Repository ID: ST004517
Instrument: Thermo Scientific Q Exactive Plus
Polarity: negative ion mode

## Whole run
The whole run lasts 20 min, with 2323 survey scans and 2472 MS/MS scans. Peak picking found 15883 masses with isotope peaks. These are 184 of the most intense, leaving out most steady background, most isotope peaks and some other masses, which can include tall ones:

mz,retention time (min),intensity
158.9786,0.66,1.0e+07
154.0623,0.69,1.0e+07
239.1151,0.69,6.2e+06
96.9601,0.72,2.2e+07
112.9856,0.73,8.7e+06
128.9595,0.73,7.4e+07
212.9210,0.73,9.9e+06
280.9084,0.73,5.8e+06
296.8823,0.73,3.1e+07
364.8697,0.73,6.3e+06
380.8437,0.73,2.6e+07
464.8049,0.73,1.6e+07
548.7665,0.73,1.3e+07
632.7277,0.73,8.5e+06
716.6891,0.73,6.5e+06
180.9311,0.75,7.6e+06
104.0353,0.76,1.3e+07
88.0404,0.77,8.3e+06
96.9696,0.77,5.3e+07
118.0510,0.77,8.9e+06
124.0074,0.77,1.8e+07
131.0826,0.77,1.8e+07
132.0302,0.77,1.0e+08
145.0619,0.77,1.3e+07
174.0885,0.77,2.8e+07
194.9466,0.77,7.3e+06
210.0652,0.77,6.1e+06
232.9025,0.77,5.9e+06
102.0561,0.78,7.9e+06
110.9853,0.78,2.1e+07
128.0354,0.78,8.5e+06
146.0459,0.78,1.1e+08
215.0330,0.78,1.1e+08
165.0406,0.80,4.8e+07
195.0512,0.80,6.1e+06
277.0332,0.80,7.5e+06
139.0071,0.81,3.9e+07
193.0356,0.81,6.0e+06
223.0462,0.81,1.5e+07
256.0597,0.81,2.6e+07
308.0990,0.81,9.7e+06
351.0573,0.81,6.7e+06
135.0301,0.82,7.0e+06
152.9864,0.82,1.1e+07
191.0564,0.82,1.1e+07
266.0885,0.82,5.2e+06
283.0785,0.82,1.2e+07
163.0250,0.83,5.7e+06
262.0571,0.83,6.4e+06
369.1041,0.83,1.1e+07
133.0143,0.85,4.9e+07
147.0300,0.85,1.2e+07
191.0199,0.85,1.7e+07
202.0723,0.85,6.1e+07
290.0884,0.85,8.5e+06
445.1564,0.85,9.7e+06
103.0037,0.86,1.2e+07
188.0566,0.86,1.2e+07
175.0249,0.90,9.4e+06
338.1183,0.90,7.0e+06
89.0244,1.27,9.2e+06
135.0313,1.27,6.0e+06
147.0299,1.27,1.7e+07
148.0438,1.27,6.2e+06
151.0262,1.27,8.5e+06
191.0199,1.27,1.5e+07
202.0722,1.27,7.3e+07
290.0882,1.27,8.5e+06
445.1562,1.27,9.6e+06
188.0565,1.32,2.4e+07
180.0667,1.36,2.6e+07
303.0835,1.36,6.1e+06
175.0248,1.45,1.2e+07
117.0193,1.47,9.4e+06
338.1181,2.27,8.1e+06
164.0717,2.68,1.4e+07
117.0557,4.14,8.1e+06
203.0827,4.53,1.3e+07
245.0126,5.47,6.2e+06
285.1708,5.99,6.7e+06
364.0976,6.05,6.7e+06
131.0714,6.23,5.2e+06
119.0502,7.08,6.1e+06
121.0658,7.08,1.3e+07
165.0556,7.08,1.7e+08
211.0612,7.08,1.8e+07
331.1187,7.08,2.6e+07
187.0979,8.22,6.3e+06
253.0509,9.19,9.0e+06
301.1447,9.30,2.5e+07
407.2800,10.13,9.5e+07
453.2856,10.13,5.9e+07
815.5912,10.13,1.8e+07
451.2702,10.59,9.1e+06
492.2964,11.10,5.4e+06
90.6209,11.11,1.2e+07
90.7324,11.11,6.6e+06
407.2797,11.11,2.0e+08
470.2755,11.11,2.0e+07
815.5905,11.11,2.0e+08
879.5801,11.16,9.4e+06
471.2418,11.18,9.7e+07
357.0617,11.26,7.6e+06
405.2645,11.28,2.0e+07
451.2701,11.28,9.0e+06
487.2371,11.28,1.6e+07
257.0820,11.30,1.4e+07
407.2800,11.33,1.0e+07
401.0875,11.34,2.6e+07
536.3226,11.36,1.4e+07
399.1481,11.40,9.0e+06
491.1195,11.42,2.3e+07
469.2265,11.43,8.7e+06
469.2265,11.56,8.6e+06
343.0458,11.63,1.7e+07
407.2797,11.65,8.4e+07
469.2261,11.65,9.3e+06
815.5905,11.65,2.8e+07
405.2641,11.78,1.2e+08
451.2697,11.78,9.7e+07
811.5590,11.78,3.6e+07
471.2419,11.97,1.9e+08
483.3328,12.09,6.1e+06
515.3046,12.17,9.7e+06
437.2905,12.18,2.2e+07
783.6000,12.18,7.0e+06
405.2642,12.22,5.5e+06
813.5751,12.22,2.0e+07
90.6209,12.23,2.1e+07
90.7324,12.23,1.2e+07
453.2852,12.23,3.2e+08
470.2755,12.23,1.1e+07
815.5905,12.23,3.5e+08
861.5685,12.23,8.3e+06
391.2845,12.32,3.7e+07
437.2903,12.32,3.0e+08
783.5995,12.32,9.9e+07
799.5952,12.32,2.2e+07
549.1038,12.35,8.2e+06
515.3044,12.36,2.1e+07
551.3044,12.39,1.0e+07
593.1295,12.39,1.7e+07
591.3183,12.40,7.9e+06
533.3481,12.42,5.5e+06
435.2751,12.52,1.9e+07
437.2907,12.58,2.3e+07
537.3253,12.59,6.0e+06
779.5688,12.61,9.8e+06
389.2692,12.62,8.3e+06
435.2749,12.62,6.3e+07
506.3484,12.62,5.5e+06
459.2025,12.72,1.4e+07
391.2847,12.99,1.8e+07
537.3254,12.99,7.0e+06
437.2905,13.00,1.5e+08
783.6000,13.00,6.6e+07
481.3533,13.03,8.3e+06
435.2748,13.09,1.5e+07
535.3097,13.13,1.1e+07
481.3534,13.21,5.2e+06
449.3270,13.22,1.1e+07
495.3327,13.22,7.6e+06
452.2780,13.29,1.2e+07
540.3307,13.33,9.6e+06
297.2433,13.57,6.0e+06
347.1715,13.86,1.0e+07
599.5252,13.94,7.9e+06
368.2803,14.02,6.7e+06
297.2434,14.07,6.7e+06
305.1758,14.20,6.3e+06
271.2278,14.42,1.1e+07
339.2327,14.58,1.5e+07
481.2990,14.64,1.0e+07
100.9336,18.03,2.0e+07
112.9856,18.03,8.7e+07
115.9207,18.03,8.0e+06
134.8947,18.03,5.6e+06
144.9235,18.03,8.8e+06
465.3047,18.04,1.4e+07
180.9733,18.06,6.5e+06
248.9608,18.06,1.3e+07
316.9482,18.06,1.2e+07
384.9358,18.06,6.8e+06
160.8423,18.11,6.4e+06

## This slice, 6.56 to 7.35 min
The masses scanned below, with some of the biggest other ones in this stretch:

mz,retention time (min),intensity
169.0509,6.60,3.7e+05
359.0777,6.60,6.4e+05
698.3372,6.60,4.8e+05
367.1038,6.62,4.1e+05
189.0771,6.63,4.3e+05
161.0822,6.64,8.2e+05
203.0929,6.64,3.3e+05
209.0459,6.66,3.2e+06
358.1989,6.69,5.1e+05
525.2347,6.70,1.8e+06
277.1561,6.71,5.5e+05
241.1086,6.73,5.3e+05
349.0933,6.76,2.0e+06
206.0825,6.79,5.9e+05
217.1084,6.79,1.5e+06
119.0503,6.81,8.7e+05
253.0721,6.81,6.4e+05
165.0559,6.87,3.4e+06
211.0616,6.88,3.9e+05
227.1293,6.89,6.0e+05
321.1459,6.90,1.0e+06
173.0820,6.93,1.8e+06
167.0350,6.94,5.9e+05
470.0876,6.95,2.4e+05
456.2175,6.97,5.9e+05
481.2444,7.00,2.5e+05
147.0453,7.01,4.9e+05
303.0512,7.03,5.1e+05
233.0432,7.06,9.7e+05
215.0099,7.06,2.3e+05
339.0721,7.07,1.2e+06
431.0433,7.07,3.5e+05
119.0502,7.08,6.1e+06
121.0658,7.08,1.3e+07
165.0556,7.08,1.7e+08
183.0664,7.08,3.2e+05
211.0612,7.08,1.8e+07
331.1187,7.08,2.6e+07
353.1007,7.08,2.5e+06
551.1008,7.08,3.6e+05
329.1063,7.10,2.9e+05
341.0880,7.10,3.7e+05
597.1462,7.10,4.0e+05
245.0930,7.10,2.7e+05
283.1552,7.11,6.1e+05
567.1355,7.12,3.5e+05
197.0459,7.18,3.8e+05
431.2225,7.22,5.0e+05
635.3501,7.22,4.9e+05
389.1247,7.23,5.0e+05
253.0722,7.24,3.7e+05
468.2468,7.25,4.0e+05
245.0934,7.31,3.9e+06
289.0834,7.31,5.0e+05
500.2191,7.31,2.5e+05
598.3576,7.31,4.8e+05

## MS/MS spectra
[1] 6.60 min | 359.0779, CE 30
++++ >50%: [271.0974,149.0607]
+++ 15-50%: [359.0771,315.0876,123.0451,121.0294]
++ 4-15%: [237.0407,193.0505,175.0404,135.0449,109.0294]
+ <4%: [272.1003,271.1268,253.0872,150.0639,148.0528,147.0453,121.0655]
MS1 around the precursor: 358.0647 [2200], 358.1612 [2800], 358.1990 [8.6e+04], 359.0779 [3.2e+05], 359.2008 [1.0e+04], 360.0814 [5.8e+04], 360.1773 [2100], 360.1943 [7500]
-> Ion C18H15O8-, likely [M-H]- of C18H16O8; structure open. Confidence 1.00.
Peak assignments: 109.0294 = C6H5O2-; 121.0294 = C7H5O2-; 123.0451 = C7H7O2-; 135.0449 = C8H7O2-; 149.0607 = C9H9O2-; 175.0404 = C10H7O3-; 193.0505 = C10H9O4-; 237.0407 = C11H9O6-; 271.0974 = C16H15O4-; 315.0876 = C17H15O6-; 359.0771 = C18H15O8- (precursor)

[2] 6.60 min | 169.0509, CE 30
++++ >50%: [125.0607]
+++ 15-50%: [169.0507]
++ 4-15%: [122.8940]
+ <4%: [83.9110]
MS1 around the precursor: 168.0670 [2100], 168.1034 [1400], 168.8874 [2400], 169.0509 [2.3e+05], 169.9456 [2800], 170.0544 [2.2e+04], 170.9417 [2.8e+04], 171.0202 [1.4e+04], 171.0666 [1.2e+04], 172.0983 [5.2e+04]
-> Ion C8H9O4-, likely [M-H]- of C8H10O4; structure open. Confidence 0.88.
Possible structures for C8H10O4 [M-H]- (probability): 4-Carboxymethyl-2,4-dimethylbut-2-en-1, CC1=CC(C)(CC(=O)O)OC1=O, p=0.07; cyclohex-3-ene-1,3-dicarboxylic acid, O=C(O)C1=CCCC(C(=O)O)C1, p=0.04; 3,4,5,6-Tetrahydrophthalic acid, O=C(O)C1=C(C(=O)O)CCCC1, p=0.04; not listed, p=0.85
Peak assignments: 125.0607 = C7H9O2-; 169.0507 = C8H9O4- (precursor)

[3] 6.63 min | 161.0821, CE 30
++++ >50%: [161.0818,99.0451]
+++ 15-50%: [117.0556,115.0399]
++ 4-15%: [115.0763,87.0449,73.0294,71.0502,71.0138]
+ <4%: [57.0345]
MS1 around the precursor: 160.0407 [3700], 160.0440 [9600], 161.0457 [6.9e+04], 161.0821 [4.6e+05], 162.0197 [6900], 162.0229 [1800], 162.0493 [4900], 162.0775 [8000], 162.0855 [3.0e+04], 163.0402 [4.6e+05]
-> Composition C7H13O4-; not identified further. Confidence 1.00.
Peak assignments: 71.0138 = C3H3O2-; 71.0502 = C4H7O-; 73.0294 = C3H5O2-; 87.0449 = C4H7O2-; 99.0451 = C5H7O2-; 115.0399 = C5H7O3-; 115.0763 = C6H11O2-; 117.0556 = C5H9O3-; 161.0818 = C7H13O4- (precursor)

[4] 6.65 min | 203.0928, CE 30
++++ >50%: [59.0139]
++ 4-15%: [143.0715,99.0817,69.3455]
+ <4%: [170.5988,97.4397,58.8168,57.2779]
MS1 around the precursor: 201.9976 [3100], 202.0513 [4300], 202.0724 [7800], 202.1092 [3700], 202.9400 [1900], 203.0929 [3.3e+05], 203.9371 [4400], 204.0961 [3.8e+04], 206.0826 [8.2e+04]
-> Composition C9H15O5-; not identified further. Confidence 0.99.
Peak assignments: 59.0139 = C2H3O2-; 99.0817 = C6H11O-; 143.0715 = C7H11O3-

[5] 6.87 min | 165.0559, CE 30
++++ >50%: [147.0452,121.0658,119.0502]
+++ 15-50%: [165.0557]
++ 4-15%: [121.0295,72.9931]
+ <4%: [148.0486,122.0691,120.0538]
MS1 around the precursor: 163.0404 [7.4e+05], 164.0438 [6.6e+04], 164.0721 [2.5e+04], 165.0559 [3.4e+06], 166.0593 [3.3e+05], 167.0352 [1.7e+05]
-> Composition C9H9O3-; not identified further. Confidence 1.00.
Peak assignments: 72.9931 = C2HO3-; 119.0502 = C8H7O-; 121.0295 = C7H5O2-; 121.0658 = C8H9O-; 147.0452 = C9H7O2-; 165.0557 = C9H9O3- (precursor)

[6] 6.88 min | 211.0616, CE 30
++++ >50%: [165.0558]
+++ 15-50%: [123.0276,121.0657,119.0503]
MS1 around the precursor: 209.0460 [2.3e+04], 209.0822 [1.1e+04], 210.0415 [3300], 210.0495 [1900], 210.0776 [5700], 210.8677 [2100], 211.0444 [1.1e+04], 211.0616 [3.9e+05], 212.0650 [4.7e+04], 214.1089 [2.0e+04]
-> Composition C10H11O5-; not identified further. Confidence 1.00.
Peak assignments: 119.0503 = C8H7O-; 121.0657 = C8H9O-; 165.0558 = C9H9O3-

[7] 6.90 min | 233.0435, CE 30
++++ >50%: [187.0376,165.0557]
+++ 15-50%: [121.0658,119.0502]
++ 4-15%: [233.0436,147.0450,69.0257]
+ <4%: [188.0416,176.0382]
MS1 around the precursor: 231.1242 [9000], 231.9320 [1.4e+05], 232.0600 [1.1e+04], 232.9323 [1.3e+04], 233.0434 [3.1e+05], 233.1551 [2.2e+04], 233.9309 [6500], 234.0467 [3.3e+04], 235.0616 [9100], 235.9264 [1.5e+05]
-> Composition C10H10NaO5-; not identified further. This ion alone may not settle the call. Confidence 0.98.
Peak assignments: 119.0502 = C8H7O-; 121.0658 = C8H9O-; 147.0450 = C9H7O2-; 165.0557 = C9H9O3-; 187.0376 = C9H8NaO3-; 233.0436 = C10H10NaO5- (precursor)

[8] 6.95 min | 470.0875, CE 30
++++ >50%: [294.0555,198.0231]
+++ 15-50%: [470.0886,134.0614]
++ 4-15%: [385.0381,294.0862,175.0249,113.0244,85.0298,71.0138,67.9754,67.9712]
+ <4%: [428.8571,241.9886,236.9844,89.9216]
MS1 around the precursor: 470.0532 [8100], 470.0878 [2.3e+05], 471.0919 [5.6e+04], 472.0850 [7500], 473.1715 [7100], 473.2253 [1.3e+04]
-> Ion C18H20N3O10S-, likely [M-H]- of C18H21N3O10S; structure open. Confidence 0.96. Class: Organooxygen compounds.
Possible structures for C18H21N3O10S [M-H]- (probability): CC(=O)Nc1ccc(S(=O)(=O)N(c2cc(C)on2)C2OC(C(=O)O)C(O)C(O)C2O)cc1 (in silico), p=0.12; not listed, p=0.88
Peak assignments: 71.0138 = C3H3O2-; 85.0298 = C4H5O2-; 113.0244 = C5H5O3-; 134.0614 = C8H8NO-; 175.0249 = C6H7O6-; 198.0231 = C8H8NO3S-; 294.0555 = C12H12N3O4S-; 470.0886 = C18H20N3O10S- (precursor)

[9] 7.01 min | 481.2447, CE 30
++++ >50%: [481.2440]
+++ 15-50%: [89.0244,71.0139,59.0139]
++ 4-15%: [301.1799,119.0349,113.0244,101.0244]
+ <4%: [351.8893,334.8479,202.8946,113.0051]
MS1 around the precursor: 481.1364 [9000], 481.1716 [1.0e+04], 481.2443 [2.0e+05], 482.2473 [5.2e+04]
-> Ion C25H37O9-, likely [M-H]- of C25H38O9; structure open. Confidence 0.93.
Possible structures for C25H38O9 [M-H]- (probability): 2-Glucopyranosylatractyligenin, C=C1C2CCC3C4(C)CC(OC5OC(CO)C(O)C(O)C5O)CC(C(=O)O)C4CCC3(C2)C1O, p=0.11; Fraxinuacidoside, CC1=CC(C2=C(C)CCC(OC3OC(CO)C(O)C(O)C3O)C2(C)C)C(C=C(C)C(=O)O)OC1, p=0.11; not listed, p=0.78
Peak assignments: 59.0139 = C2H3O2-; 71.0139 = C3H3O2-; 89.0244 = C3H5O3-; 101.0244 = C4H5O3-; 113.0244 = C5H5O3-; 119.0349 = C4H7O4-; 301.1799 = C19H25O3-; 481.2440 = C25H37O9- (precursor)

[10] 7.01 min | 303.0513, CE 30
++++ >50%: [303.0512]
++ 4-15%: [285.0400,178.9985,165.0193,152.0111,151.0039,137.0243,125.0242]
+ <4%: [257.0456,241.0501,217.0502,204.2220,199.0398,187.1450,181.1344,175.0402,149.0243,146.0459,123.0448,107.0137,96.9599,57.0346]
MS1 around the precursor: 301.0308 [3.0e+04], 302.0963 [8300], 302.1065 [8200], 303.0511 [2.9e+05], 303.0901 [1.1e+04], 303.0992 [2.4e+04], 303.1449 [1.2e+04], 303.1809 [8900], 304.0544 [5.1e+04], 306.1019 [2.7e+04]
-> Composition C15H11O7-; not identified further. Confidence 1.00.
Peak assignments: 57.0346 = C3H5O-; 123.0448 = C7H7O2-; 125.0242 = C6H5O3-; 137.0243 = C7H5O3-; 149.0243 = C8H5O3-; 152.0111 = C7H4O4-•; 165.0193 = C8H5O4-; 175.0402 = C10H7O3-; 199.0398 = C12H7O3-; 217.0502 = C12H9O4-; 241.0501 = C14H9O4-; 257.0456 = C14H9O5-; 285.0400 = C15H9O6-; 303.0512 = C15H11O7- (precursor)

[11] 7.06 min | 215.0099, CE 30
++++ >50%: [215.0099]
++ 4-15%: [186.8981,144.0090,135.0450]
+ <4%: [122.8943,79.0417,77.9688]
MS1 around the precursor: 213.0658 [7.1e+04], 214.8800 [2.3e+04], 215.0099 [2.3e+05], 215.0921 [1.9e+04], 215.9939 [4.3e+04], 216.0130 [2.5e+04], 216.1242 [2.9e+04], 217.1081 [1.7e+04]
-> Best ion formula, uncertain: C10H3N2O4-.

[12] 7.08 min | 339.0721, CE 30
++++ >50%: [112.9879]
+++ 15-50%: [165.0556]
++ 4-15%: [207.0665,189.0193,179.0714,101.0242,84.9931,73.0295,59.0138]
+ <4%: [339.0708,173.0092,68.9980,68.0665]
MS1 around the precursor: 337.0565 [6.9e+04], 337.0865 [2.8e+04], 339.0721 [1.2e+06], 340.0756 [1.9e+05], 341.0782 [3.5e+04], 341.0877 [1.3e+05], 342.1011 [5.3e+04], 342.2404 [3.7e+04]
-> Ion C15H15O9-, likely [M-H]- of C15H16O9; structure open. Confidence 0.77.
Peak assignments: 59.0138 = C2H3O2-; 73.0295 = C3H5O2-; 84.9931 = C3HO3-; 101.0242 = C4H5O3-; 112.9879 = C4HO4-; 165.0556 = C9H9O3-; 179.0714 = C10H11O3-; 207.0665 = C11H11O4-; 339.0708 = C15H15O9- (precursor)

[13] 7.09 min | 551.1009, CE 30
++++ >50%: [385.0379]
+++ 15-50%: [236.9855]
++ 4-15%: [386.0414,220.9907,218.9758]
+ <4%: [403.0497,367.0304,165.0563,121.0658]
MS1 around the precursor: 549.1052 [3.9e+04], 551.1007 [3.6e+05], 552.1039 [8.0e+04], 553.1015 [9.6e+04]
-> Formula candidates: C20H27N2O12S2-, score 0.09. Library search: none.

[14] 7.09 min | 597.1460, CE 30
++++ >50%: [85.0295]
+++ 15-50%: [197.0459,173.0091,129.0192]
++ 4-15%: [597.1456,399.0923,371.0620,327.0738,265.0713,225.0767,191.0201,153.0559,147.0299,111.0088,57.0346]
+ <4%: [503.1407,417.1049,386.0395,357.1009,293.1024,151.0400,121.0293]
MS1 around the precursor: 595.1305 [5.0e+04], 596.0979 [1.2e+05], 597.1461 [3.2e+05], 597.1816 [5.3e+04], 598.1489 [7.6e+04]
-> Formula C26H30O16 ([M-H]-), rings plus double bonds: 12. No structure assigned.
Peak assignments: 57.0346 = C3H5O-; 85.0295 = C4H5O2-; 111.0088 = C5H3O3-; 129.0192 = C5H5O4-; 147.0299 = C5H7O5-; 153.0559 = C8H9O3-; 173.0091 = C6H5O6-; 191.0201 = C6H7O7-; 197.0459 = C9H9O5-; 225.0767 = C11H13O5-; 265.0713 = C13H13O6-; 371.0620 = C15H15O11-; 399.0923 = C17H19O11-; 597.1456 = C26H29O16- (precursor)

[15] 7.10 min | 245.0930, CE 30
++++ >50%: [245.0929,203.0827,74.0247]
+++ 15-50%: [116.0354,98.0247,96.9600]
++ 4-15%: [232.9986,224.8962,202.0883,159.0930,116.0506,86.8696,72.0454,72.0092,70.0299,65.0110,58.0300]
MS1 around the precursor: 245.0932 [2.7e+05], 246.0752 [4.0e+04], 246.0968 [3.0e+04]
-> Level 2: N-Acetyltryptophan | C13H14N2O3 | [M-H]- | CC(O)=NC(Cc1c[nH]c2ccccc12)C(=O)O.
Peak assignments: 58.0300 = C2H4NO-; 70.0299 = C3H4NO-; 72.0092 = C2H2NO2-; 72.0454 = C3H6NO-; 74.0247 = C2H4NO2- glycinate; 98.0247 = C4H4NO2-; 116.0354 = C4H6NO3- (*C(N=C(C)O)C(=O)O); 116.0506 = C8H6N- (*c1c[nH]c2ccccc12); 159.0930 = C10H11N2-; 203.0827 = C11H11N2O2-; 245.0929 = C13H13N2O3- (precursor)

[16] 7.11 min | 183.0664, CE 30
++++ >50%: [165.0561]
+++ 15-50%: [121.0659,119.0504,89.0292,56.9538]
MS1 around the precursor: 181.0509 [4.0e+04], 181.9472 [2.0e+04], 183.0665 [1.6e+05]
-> Ion C9H11O4-, likely [M-H]- of C9H12O4; structure open. Confidence 0.87.
Possible structures for C9H12O4 [M-H]- (probability): 3-[(5S,6R)-5,6-dihydroxycyclohexa-1,3-dienyl]propanoic acid, O=C(O)CCC1=CC=CC(O)C1O, p=0.25; 4-ethyl-5,6-dihydroxycyclohexa-1,3-diene-1-carboxylic acid, CCC1=CC=C(C(=O)O)C(O)C1O, p=0.08; 3-(3,4-dihydroxycyclohexa-1,5-dien-1-yl)propanoic acid, O=C(O)CCC1=CC(O)C(O)C=C1, p=0.06; Asperlactone, CC(O)C1C=C(C2OC2C)C(=O)O1, p=0.04; O=C1OCCC2C1=C(CO)CC2O, p=0.04; not listed, p=0.53
Peak assignments: 119.0504 = C8H7O-; 121.0659 = C8H9O-; 165.0561 = C9H9O3-

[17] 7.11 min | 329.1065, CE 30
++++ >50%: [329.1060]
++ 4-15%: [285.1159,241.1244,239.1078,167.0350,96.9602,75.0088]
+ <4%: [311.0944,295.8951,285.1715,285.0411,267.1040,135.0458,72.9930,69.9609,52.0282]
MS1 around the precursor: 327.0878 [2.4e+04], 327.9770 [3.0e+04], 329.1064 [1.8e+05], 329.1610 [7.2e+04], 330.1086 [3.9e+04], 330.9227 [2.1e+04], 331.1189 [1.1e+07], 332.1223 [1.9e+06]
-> Precursor loses H2O to 311.0944, CO2 to 285.1159. No formula scored well. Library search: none.

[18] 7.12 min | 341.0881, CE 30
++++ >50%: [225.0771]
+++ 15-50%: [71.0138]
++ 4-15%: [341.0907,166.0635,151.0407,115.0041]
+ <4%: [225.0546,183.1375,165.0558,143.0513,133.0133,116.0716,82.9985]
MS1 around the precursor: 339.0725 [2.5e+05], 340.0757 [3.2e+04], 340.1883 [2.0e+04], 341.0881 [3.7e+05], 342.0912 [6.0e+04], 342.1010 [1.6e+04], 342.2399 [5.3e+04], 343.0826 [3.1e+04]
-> Ion C15H17O9-, likely [M-H]- of C15H18O9; structure open. Confidence 0.99.
Possible structures for C15H18O9 [M-H]- (probability): COc1cc(CCC(=O)OC(CC(=O)O)C(=O)O)cc(OC)c1O (in silico), p=0.21; not listed, p=0.79
Peak assignments: 71.0138 = C3H3O2-; 115.0041 = C4H3O4-; 151.0407 = C8H7O3-; 225.0771 = C11H13O5-; 341.0907 = C15H17O9- (precursor)

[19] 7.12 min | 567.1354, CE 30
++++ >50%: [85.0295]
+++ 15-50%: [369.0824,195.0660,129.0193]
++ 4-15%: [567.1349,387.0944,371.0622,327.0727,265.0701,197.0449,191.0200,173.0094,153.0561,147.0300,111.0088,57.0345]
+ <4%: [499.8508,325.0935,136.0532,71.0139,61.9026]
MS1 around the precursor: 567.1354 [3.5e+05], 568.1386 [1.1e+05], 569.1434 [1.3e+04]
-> Best ion formula, uncertain: C25H27O15-. Confidence 0.51.
Peak assignments: 57.0345 = C3H5O-; 85.0295 = C4H5O2-; 111.0088 = C5H3O3-; 129.0193 = C5H5O4-; 147.0300 = C5H7O5-; 153.0561 = C8H9O3-; 173.0094 = C6H5O6-; 191.0200 = C6H7O7-; 195.0660 = C10H11O4-; 197.0449 = C9H9O5-; 327.0727 = C14H15O9-; 369.0824 = C16H17O10-; 371.0622 = C15H15O11-; 387.0944 = C16H19O11-; 567.1349 = C25H27O15- (precursor)

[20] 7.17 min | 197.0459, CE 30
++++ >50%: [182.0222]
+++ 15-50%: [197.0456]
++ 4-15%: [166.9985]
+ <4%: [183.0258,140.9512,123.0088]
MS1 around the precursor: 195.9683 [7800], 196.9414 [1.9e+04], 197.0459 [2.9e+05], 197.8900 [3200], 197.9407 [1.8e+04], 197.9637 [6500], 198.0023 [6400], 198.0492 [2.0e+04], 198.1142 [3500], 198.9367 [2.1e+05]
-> [M-H]- of C9H10O5; probably Syringic acid, COc1cc(C(=O)O)cc(OC)c1O or a near isomer. Confidence 0.77. Class: Benzene and substituted derivatives.
Possible structures for C9H10O5 [M-H]- (probability): Syringic acid, COc1cc(C(=O)O)cc(OC)c1O, p=0.36; not listed, p=0.64
Peak assignments: 182.0222 = C8H6O5-•; 197.0456 = C9H9O5- (precursor)

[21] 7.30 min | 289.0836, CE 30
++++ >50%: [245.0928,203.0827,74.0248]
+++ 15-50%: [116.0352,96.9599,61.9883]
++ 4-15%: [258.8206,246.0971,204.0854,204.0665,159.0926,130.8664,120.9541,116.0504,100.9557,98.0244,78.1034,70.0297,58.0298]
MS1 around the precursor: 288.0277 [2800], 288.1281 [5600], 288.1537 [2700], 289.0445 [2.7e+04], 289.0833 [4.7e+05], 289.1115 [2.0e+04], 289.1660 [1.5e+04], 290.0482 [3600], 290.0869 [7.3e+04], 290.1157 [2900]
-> Composition C14H13N2O5-; not identified further. Confidence 1.00.
Peak assignments: 58.0298 = C2H4NO-; 70.0297 = C3H4NO-; 74.0248 = C2H4NO2-; 98.0244 = C4H4NO2-; 116.0352 = C4H6NO3-; 116.0504 = C8H6N-; 159.0926 = C10H11N2-; 203.0827 = C11H11N2O2-; 204.0665 = C11H10NO3-; 245.0928 = C13H13N2O3-

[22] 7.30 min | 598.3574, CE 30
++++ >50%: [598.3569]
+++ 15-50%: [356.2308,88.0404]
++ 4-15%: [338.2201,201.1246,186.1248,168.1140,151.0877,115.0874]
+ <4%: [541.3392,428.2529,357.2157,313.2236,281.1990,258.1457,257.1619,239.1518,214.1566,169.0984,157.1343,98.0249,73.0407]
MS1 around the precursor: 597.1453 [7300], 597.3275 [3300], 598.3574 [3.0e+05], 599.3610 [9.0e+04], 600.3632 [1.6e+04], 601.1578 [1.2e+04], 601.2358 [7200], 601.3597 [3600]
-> Best ion formula, uncertain: C27H48N7O8-. Confidence 0.58.
Possible structures for C27H49N7O8 [M-H]- (probability): CC(NC(=O)C(C)NC(=O)C(C)NC(=O)C(C)NC(=O)C(NC(=O)C(NC(=O)C(N)C(C)C)C(C)C)C(C)C)C(=O)O, p=0.39; not listed, p=0.61
Peak assignments: 73.0407 = C2H5N2O-; 88.0404 = C3H6NO2-; 98.0249 = C4H4NO2-; 115.0874 = C5H11N2O-; 151.0877 = C8H11N2O-; 157.1343 = C8H17N2O-; 168.1140 = C8H14N3O-; 169.0984 = C8H13N2O2-; 186.1248 = C8H16N3O2-; 201.1246 = C9H17N2O3-; 214.1566 = C10H20N3O2-; 239.1518 = C11H19N4O2-; 257.1619 = C11H21N4O3-; 258.1457 = C11H20N3O4-; 313.2236 = C15H29N4O3-; 338.2201 = C16H28N5O3-; 356.2308 = C16H30N5O4-; 428.2529 = C21H36N2O7-•; 598.3569 = C27H48N7O8- (precursor)

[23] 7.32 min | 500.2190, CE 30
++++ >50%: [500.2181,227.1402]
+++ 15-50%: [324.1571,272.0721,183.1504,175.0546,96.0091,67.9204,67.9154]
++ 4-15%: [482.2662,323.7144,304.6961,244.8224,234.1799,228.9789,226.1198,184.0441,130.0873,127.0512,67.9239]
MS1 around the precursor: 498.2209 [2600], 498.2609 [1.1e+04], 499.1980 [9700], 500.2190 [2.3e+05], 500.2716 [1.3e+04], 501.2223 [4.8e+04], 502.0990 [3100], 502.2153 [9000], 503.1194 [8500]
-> Composition C21H34N5O7S-; not identified further. Confidence 1.00.
Peak assignments: 96.0091 = C4H2NO2-; 127.0512 = C5H7N2O2-; 130.0873 = C6H12NO2-; 183.1504 = C10H19N2O-; 184.0441 = C8H10NO2S-; 226.1198 = C10H16N3O3-; 227.1402 = C11H19N2O3-; 272.0721 = C18H10NO2-; 324.1571 = C15H22N3O5-; 500.2181 = C21H34N5O7S- (precursor)

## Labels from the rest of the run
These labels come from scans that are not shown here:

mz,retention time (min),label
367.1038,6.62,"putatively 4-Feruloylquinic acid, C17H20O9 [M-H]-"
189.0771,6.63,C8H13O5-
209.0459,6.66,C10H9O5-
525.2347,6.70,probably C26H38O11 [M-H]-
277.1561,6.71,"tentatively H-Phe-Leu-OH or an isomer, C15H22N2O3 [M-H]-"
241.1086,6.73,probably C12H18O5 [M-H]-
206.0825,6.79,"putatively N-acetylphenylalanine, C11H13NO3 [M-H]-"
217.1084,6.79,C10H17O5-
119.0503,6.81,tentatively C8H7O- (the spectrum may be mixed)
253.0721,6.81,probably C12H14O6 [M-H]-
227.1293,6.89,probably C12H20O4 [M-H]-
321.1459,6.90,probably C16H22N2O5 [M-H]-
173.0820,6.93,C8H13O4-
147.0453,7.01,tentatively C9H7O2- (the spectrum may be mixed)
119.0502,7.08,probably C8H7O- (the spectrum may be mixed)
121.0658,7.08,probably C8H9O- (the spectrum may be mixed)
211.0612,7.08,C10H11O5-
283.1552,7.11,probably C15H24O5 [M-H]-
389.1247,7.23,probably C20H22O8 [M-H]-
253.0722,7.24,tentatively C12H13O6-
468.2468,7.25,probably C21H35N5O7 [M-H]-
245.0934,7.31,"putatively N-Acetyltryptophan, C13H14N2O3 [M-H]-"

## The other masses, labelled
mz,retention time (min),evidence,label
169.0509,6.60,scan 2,probably C8H10O4 [M-H]-
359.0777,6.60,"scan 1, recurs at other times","probably C18H16O8 [M-H]- (perhaps background, or a peak's tail)"
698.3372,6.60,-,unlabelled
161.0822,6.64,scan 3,C7H13O4-
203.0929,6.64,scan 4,C9H15O5-
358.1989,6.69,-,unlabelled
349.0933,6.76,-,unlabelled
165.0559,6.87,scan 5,C9H9O3-
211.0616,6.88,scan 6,C10H11O5-
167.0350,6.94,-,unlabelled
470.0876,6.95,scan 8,probably C18H21N3O10S [M-H]-
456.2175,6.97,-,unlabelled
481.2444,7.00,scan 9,probably C25H38O9 [M-H]-
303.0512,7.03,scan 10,C15H11O7-
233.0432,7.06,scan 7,probably C10H10NaO5-
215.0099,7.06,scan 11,tentatively C10H3N2O4-
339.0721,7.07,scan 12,probably C15H16O9 [M-H]-
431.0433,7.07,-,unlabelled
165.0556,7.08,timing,probably [M-H-H2O]- of the molecule that gives 183.0664 (C9H12O4)
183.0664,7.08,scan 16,probably C9H12O4 [M-H]-
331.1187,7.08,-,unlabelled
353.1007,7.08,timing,probably [2M+Na-2H]- of the molecule that gives 211.0612 (C9H10O3)
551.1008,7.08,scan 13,unlabelled
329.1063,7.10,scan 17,unlabelled
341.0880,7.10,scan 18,probably C15H18O9 [M-H]-
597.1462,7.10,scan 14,probably C26H30O16 [M-H]-
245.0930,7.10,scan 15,"putatively N-Acetyltryptophan, C13H14N2O3 [M-H]-"
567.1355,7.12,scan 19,tentatively C25H27O15-
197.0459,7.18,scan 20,"likely Syringic acid or an isomer, C9H10O5 [M-H]-"
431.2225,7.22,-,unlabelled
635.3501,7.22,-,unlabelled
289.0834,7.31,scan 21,C14H13N2O5-
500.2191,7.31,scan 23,C21H34N5O7S-
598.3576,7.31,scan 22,tentatively C27H48N7O8-

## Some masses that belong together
- At 7.08 min, 2 masses probably come from one molecule, C9H12O4: 183.0664 [M-H]- and 165.0556 [M-H-H2O]-.
- At 7.08 min, 2 masses probably come from one molecule, C9H10O3: 211.0612 [M+HCOO]- and 353.1007 [2M+Na-2H]-.